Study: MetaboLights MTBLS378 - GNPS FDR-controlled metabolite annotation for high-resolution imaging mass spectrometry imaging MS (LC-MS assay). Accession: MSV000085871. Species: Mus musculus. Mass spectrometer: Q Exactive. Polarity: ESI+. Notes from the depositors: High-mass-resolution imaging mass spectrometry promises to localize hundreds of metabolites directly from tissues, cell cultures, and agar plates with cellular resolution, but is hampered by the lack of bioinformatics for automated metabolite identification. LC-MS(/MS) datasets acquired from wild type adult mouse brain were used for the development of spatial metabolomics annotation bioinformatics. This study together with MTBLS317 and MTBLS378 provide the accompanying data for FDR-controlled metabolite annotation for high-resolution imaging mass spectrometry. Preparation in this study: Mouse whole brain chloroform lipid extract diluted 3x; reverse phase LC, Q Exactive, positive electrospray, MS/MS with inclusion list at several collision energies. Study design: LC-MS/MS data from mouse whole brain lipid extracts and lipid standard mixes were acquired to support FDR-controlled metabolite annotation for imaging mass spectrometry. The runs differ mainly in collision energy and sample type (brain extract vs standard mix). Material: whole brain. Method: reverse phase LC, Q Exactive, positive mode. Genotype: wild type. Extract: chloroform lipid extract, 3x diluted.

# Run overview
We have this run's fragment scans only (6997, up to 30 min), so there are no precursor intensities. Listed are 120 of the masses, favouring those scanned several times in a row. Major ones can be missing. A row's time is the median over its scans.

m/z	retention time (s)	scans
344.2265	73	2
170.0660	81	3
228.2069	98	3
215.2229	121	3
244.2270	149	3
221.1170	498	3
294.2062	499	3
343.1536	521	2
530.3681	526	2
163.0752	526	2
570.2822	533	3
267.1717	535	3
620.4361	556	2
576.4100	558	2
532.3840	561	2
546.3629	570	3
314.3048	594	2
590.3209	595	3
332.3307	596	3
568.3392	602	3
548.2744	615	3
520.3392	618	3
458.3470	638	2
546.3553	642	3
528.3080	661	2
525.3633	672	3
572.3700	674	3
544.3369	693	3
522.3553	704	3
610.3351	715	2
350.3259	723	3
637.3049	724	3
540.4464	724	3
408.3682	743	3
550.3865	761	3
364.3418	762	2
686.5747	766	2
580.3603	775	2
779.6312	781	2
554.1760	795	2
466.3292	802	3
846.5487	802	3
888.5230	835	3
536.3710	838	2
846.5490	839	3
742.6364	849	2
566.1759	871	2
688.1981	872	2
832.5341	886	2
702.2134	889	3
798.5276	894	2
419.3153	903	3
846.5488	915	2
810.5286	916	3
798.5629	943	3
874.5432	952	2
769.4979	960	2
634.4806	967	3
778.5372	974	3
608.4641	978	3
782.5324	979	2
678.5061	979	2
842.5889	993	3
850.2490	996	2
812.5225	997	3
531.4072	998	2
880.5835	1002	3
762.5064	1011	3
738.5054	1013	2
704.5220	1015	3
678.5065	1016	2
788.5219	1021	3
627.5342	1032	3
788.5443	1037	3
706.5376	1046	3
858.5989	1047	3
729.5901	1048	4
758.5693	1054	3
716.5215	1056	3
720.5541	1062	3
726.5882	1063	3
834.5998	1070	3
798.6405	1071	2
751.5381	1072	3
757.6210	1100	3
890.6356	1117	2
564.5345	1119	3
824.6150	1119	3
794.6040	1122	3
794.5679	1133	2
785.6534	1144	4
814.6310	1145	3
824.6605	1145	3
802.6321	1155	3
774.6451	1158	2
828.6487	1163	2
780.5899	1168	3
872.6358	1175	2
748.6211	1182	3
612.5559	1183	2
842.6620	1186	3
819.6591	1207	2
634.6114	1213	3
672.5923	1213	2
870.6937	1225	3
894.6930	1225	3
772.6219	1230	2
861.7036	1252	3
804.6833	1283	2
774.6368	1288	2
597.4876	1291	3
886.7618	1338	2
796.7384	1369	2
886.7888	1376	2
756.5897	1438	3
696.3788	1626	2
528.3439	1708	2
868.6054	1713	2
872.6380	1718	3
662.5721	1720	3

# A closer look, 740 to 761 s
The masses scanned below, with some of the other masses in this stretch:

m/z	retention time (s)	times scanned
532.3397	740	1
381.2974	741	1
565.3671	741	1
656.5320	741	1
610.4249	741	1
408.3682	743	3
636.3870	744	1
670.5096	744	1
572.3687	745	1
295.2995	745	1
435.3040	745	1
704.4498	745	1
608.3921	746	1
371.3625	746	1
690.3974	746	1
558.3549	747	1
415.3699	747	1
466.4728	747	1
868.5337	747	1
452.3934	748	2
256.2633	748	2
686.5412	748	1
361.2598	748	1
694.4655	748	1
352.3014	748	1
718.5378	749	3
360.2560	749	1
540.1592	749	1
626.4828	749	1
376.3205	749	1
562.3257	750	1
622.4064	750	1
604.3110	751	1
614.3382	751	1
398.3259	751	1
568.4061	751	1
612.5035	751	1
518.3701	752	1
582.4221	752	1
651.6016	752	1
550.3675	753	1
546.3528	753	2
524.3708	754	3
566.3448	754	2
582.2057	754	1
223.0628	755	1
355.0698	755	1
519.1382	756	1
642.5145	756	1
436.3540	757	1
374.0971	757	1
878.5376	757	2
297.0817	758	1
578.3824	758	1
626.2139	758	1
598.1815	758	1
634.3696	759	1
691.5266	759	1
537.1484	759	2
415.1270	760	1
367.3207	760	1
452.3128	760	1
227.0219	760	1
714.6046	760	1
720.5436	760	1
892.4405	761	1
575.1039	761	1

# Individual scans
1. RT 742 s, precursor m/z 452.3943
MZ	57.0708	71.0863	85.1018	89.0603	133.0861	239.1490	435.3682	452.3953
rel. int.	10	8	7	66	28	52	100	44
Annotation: Tentatively CCCCCCCCCCCCCCOCCOCCOCCOCCOCCO or a related isomer (C24H50O6, [M+NH4]+). (p = 0.53). Class: Organooxygen compounds.
Fragment ions: 452.3953 C24H54NO6+ (precursor); 435.3682 C24H51O6+ (NH3 lost); 239.1490 C10H23O6+; 85.1018 C6H13+; 71.0863 C5H11+; 57.0708 C4H9+

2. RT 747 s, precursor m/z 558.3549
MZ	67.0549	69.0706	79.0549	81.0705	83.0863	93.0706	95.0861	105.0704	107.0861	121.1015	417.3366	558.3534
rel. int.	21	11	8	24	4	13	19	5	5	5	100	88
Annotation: LPE 24:4, C29H52NO7P, [M+H]+; lysophosphatidylethanolamine by its class-specific fragments.
Fragment ions: 558.3534 C29H53NO7P+ (precursor); 417.3366 C27H45O3+; 121.1015 C9H13+; 107.0861 C8H11+; 105.0704 C8H9+; 95.0861 C7H11+; 93.0706 C7H9+; 83.0863 C6H11+; 81.0705 C6H9+; 79.0549 C6H7+; 69.0706 C5H9+; 67.0549 C5H7+

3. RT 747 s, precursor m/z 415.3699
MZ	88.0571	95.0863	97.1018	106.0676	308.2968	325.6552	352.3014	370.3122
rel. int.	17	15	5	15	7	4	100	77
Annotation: By mass alone: 97.1018 C7H13+, 95.0863 C7H11+.

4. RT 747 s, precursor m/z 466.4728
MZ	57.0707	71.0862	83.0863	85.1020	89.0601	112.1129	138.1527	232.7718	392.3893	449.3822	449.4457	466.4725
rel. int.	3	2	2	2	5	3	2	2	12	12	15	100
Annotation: Likely formula C29H59N3O ([M+H]+, ion C29H60N3O+).

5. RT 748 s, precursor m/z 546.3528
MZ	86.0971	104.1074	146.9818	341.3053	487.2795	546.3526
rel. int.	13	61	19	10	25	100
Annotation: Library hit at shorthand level: LPC 18:0 | C26H54NO7P | [M+Na]+. Class: lysophosphatidylcholine.
Fragment ions: 546.3526 C26H54NNaO7P+ (precursor); 487.2795 C23H45NaO7P+ (C3H9N lost); 341.3053 C21H41O3+; 146.9818 C2H5NaO4P+; 104.1074 C5H14NO+; 86.0971 C5H12N+

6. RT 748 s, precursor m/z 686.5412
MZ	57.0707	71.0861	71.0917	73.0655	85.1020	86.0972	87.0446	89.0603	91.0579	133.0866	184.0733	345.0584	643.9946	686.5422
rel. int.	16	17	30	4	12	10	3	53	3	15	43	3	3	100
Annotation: By mass alone: 133.0866 C6H13O3+, 89.0603 C4H9O2+, 87.0446 C4H7O2+, 86.0972 C5H12N+, 85.1020 C6H13+, 73.0655 C4H9O+, 71.0861 C5H11+, 57.0707 C4H9+. Possible markers: 133.0866 (polyethylene glycol unit), 89.0603 (polyethylene glycol unit).

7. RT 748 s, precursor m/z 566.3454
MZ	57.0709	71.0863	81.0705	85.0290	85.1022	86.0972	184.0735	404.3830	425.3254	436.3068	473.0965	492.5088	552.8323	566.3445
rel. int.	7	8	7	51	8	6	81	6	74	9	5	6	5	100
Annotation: The ion is C27H53NO9P+. (p = 0.92). Class: Glycerophospholipids. A better scan would help confirm this.
Fragment ions: 566.3445 C27H53NO9P+ (precursor); 436.3068 C25H42NO5+; 86.0972 C5H12N+; 85.1022 C6H13+; 85.0290 C4H5O2+; 81.0705 C6H9+; 71.0863 C5H11+; 57.0709 C4H9+

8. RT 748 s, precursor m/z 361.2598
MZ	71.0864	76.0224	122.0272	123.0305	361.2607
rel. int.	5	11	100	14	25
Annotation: Tentatively N-palmitoyl-cysteine, CCCCCCCCCCCCCCCC(=O)NC(CS)C(=O)O or a related isomer (C19H37NO3S, [M+H]+). (p = 0.63) Class: Carboxylic acids and derivatives. What was isolated is the M+1 isotope of that ion.

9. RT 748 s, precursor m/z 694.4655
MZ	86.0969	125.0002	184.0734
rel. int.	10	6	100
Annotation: [M]+ of PC 27:1;O2, C35H69NO10P. (p = 0.97).
Fragment ions: 125.0002 C2H6O4P+; 86.0969 C5H12N+

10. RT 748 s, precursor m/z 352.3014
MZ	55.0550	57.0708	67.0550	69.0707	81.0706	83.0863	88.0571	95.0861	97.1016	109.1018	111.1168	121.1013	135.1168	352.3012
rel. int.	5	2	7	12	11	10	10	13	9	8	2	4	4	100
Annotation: By mass alone: 135.1168 C10H15+, 121.1013 C9H13+, 111.1168 C8H15+, 109.1018 C8H13+, 97.1016 C7H13+, 95.0861 C7H11+, 83.0863 C6H11+, 81.0706 C6H9+, 69.0707 C5H9+, 67.0550 C5H7+, 57.0708 C4H9+, 55.0550 C4H7+.

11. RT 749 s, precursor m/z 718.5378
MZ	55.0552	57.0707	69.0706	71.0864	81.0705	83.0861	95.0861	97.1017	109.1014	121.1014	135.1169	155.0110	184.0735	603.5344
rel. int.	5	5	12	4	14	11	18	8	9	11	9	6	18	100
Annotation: The ion is C39H77NO8P+.

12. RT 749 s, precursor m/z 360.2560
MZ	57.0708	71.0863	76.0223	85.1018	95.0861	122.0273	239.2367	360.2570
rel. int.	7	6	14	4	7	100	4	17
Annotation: Tentatively N-palmitoyl-cysteine, CCCCCCCCCCCCCCCC(=O)NC(CS)C(=O)O or a related isomer (C19H37NO3S, [M+H]+). (p = 0.70). Class: Carboxylic acids and derivatives.
Fragment ions: 360.2570 C19H38NO3S+ (precursor); 122.0273 C3H8NO2S+; 95.0861 C7H11+; 85.1018 C6H13+; 76.0223 C2H6NS+; 71.0863 C5H11+; 57.0708 C4H9+

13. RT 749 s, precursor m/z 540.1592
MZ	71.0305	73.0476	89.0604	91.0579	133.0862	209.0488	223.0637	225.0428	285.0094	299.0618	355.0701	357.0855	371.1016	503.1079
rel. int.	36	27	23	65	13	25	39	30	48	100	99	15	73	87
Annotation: By mass alone: 133.0862 C6H13O3+, 89.0604 C4H9O2+. Possible markers: 89.0604 (polyethylene glycol unit).

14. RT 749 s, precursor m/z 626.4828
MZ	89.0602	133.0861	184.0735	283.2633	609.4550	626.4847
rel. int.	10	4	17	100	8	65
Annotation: Likely CCCCCCCCCCCCCCCC(=O)OCCOCCOCCOCCOCCOCCOCCOCCO or a close isomer (C32H64O10, [M+NH4]+). (p = 0.76).
Fragment ions: 626.4847 C32H68NO10+ (precursor); 283.2633 C18H35O2+; 133.0861 C6H13O3+; 89.0602 C4H9O2+

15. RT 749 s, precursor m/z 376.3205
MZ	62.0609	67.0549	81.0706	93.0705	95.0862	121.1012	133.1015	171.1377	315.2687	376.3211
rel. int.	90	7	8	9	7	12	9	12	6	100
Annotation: Lipid: NAE 22:4 (C24H41NO2, [M+H]+). The chain is known only by its carbons and double bonds.
Fragment ions: 376.3211 C24H42NO2+ (precursor); 315.2687 C22H35O+ (C2H7NO lost); 171.1377 C10H19O2+; 133.1015 C10H13+; 121.1012 C9H13+; 95.0862 C7H11+; 93.0705 C7H9+; 81.0706 C6H9+; 67.0549 C5H7+; 62.0609 C2H8NO+

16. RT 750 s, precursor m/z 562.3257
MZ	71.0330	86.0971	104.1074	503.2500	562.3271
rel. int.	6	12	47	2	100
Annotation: Appears at about the same time as scan 5, and the two masses fit one molecule, C26H54NO7P, as [M+Na]+ there and [M+K]+ here. A weak lead: LPC 18:0, C26H54NO7P, [M+K]+. (p = 0.56).
Fragment ions: 562.3271 C26H54KNO7P+ (precursor); 104.1074 C5H14NO+; 86.0971 C5H12N+

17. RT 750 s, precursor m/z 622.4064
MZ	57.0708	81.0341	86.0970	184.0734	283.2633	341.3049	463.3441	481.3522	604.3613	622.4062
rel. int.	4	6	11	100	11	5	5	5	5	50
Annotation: By mass alone: 86.0970 C5H12N+, 81.0341 C5H5O+. Ranked ion formulas (unconfirmed): C33H56N3O8+, score 0.26.

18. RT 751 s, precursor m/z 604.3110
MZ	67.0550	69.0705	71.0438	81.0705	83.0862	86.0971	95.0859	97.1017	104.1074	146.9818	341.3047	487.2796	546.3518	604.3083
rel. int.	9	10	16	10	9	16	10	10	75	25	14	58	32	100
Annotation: By mass alone: 104.1074 C5H14NO+, 97.1017 C7H13+, 95.0859 C7H11+, 86.0971 C5H12N+, 83.0862 C6H11+, 81.0705 C6H9+, 69.0705 C5H9+, 67.0550 C5H7+. Possible markers: 104.1074 (choline).

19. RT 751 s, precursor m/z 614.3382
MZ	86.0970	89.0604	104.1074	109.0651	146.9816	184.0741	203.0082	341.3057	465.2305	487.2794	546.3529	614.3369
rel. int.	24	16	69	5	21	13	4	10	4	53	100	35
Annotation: By mass alone: 109.0651 C7H9O+, 104.1074 C5H14NO+, 89.0604 C4H9O2+, 86.0970 C5H12N+. Possible markers: 104.1074 (choline), 89.0604 (polyethylene glycol unit).

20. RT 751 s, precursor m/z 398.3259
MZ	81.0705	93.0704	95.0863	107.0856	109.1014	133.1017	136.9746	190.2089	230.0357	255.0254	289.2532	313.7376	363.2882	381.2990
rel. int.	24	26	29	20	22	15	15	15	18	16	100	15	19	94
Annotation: Tentative composition C23H44NO4+. (p = 0.80).
Fragment ions: 289.2532 C20H33O+; 133.1017 C10H13+; 109.1014 C8H13+; 107.0856 C8H11+; 95.0863 C7H11+; 93.0704 C7H9+; 81.0705 C6H9+

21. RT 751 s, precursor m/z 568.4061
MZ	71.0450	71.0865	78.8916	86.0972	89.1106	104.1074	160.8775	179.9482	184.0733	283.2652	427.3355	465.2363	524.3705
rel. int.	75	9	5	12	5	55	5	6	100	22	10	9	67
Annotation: By mass alone: 104.1074 C5H14NO+, 86.0972 C5H12N+, 71.0865 C5H11+. Possible markers: 104.1074 (choline).

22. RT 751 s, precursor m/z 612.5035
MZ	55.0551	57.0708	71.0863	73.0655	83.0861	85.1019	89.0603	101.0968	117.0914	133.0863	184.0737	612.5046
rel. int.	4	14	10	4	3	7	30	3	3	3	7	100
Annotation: Tentatively CCCCCCCCCCCCOCCOCCOCCOCCOCCOCCOCCOCCOCCCC or a related isomer (C32H66O9, [M+NH4]+). (p = 0.65). Class: Organooxygen compounds.
Fragment ions: 612.5046 C32H70NO9+ (precursor); 117.0914 C6H13O2+; 101.0968 C6H13O+; 85.1019 C6H13+; 83.0861 C6H11+; 73.0655 C4H9O+; 71.0863 C5H11+; 57.0708 C4H9+; 55.0551 C4H7+

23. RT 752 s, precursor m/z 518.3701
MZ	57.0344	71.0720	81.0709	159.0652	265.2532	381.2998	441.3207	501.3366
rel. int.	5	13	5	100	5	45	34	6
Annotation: Likely formula C27H48O8 ([M+NH4]+, ion C27H52NO8+). (p = 0.97).
Fragment ions: 265.2532 C18H33O+; 159.0652 C7H11O4+; 81.0709 C6H9+; 57.0344 C3H5O+
Chance of each structure for C27H48O8 [M+NH4]+: 2,3-diacetyloxypropyl 12-acetyloxyoctadecanoate, CCCCCCC(CCCCCCCCCCC(=O)OCC(COC(C)=O)OC(C)=O)OC(C)=O: 45%; 1,3-diacetyloxypropan-2-yl 12-acetyloxyoctadecanoate, CCCCCCC(CCCCCCCCCCC(=O)OC(COC(C)=O)COC(C)=O)OC(C)=O: 7%; CCCCCCCC(CCCCCCCCCC(=O)OCC(COC(C)=O)OC(C)=O)OC(C)=O: 6%; 2,3-diacetyloxypropyl 9-acetyloxyoctadecanoate, CCCCCCCCCC(CCCCCCCC(=O)OCC(COC(C)=O)OC(C)=O)OC(C)=O: 4%; 1,3-diacetyloxypropan-2-yl 10-acetyloxyoctadecanoate, CCCCCCCCC(CCCCCCCCC(=O)OC(COC(C)=O)COC(C)=O)OC(C)=O: 3%; something else: 35%

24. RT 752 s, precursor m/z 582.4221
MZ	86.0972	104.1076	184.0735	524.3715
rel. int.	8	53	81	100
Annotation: By mass alone: 104.1076 C5H14NO+, 86.0972 C5H12N+. Possible markers: 104.1076 (choline).

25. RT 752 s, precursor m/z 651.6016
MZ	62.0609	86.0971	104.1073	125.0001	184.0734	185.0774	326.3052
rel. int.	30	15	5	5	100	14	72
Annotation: Possibly a dimer of the ion at 326.3052. By mass alone: 104.1073 C5H14NO+, 86.0971 C5H12N+, 62.0609 C2H8NO+.

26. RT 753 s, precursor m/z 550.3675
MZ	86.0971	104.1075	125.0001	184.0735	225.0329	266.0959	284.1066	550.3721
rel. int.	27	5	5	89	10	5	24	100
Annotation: By mass alone: 104.1075 C5H14NO+, 86.0971 C5H12N+.

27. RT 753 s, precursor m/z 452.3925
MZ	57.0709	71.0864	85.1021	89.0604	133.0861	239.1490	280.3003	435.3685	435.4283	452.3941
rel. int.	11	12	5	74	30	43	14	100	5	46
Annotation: Tentatively CCCCCCCCCCCCCCOCCOCCOCCOCCOCCO or a related isomer (C24H50O6, [M+NH4]+). (p = 0.51).
Fragment ions: 452.3941 C24H54NO6+ (precursor); 435.3685 C24H51O6+ (NH3 lost); 239.1490 C10H23O6+; 85.1021 C6H13+; 71.0864 C5H11+; 57.0709 C4H9+

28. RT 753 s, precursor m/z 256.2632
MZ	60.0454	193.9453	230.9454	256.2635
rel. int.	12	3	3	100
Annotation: The ion is C16H34NO+. (p = 0.94).
Fragment ions: 256.2635 C16H34NO+ (precursor); 60.0454 C2H6NO+

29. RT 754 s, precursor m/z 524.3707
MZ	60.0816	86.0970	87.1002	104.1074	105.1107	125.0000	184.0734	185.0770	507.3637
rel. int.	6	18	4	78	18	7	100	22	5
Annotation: Level 3: LPC 18:0 | C26H54NO7P | [M+H]+.
Fragment ions: 125.0000 C2H6O4P+; 104.1074 C5H14NO+; 86.0970 C5H12N+; 60.0816 C3H10N+

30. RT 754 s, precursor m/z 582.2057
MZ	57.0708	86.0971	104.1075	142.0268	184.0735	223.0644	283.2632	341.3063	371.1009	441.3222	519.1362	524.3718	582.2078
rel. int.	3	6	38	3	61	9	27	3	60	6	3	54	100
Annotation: Reads as siloxane background ion. A better scan would help confirm this. (p = 0.89)

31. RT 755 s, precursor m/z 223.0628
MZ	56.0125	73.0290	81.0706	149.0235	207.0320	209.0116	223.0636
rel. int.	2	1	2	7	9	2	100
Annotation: Reads as siloxane background ion. (p = 0.95)

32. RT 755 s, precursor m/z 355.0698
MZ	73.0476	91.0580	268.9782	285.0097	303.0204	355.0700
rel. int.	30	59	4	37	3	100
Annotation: Reads as siloxane background ion. (p = 0.95)

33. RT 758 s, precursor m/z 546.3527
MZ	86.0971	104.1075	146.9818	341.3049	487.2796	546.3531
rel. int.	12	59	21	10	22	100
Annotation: Lipid LPC 18:0 (C26H54NO7P, [M+Na]+), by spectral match.
Fragment ions: 546.3531 C26H54NNaO7P+ (precursor); 487.2796 C23H45NaO7P+ (C3H9N lost); 146.9818 C2H5NaO4P+; 104.1075 C5H14NO+; 86.0971 C5H12N+

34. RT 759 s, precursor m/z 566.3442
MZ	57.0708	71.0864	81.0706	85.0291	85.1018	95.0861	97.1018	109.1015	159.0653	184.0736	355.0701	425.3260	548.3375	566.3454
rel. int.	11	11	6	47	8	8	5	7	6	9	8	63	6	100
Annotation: The ion is C27H53NO9P+. (p = 0.96). Class: Glycerophospholipids.
Fragment ions: 566.3454 C27H53NO9P+ (precursor); 548.3375 C27H51NO8P+ (H2O lost); 159.0653 C7H11O4+; 109.1015 C8H13+; 97.1018 C7H13+; 95.0861 C7H11+; 85.1018 C6H13+; 85.0291 C4H5O2+; 81.0706 C6H9+; 71.0864 C5H11+; 57.0708 C4H9+

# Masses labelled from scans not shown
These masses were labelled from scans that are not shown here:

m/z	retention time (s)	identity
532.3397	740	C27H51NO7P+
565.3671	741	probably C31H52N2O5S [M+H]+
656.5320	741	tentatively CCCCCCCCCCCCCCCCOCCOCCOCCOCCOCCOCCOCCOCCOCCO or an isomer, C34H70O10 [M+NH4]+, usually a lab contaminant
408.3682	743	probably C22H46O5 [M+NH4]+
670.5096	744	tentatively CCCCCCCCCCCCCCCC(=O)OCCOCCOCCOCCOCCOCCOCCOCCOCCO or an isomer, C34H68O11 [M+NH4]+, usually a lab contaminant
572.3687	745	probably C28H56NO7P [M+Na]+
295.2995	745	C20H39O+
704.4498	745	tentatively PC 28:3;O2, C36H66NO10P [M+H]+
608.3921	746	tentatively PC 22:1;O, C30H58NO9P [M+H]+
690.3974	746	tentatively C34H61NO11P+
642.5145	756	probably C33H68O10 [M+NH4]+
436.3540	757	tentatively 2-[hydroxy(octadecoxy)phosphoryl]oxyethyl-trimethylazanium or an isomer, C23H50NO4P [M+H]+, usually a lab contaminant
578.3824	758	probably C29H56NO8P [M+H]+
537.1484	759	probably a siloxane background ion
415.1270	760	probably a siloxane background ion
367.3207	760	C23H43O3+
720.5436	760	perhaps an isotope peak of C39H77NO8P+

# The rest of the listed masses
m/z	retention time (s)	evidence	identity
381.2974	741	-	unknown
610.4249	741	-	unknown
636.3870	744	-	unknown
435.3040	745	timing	probably [M+2Na-H]+ of the molecule that gives 408.3682 (C22H46O5)
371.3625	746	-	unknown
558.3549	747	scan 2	LPE 24:4, C29H52NO7P [M+H]+
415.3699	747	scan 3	unknown
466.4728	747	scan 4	probably C29H59N3O [M+H]+
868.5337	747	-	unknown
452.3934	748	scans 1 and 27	tentatively CCCCCCCCCCCCCCOCCOCCOCCOCCOCCO or an isomer, C24H50O6 [M+NH4]+, usually a lab contaminant
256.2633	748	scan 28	C16H34NO+
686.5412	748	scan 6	unknown
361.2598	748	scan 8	perhaps an isotope peak of C19H38NO3S+
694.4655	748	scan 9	PC 27:1;O2, C35H69NO10P [M]+
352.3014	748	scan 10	unknown
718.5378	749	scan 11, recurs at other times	probably C39H77NO8P+ (perhaps background, or a peak's tail)
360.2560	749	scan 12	tentatively N-palmitoyl-cysteine or an isomer, C19H37NO3S [M+H]+
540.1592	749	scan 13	unknown
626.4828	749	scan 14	likely CCCCCCCCCCCCCCCC(=O)OCCOCCOCCOCCOCCOCCOCCOCCO or an isomer, C32H64O10 [M+NH4]+, usually a lab contaminant
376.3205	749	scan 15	NAE 22:4, C24H41NO2 [M+H]+
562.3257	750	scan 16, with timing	probably [M+K]+ of the molecule that gives 546.3528 (putatively LPC 18:0)
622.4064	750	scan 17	unknown
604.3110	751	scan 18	unknown
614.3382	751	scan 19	unknown
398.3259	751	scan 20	tentatively C23H44NO4+
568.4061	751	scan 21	unknown
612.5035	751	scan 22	tentatively CCCCCCCCCCCCOCCOCCOCCOCCOCCOCCOCCOCCOCCCC or an isomer, C32H66O9 [M+NH4]+, usually a lab contaminant
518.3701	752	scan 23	probably C27H48O8 [M+NH4]+
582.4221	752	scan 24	unknown
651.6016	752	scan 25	unknown
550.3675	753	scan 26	unknown
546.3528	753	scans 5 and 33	putatively LPC 18:0, C26H54NO7P [M+Na]+
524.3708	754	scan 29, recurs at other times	LPC 18:0, C26H54NO7P [M+H]+ (perhaps background, or a peak's tail)
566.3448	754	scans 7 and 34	probably C27H53NO9P+
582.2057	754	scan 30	probably a siloxane background ion
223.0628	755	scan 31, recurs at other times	probably a siloxane background ion (perhaps background, or a peak's tail)
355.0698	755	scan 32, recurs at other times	probably a siloxane background ion (perhaps background, or a peak's tail)
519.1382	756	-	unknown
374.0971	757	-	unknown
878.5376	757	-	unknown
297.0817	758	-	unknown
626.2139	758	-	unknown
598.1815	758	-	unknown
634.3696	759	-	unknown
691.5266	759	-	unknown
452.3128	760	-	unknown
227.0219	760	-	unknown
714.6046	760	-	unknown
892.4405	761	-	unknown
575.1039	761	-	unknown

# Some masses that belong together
- At 743 s, 2 masses probably come from one molecule, C22H46O5: 408.3682 [M+NH4]+ and 435.3040 [M+2Na-H]+.
- At 753 s, 2 masses probably come from one molecule, putatively LPC 18:0 (C26H54NO7P): 546.3528 [M+Na]+ and 562.3257 [M+K]+.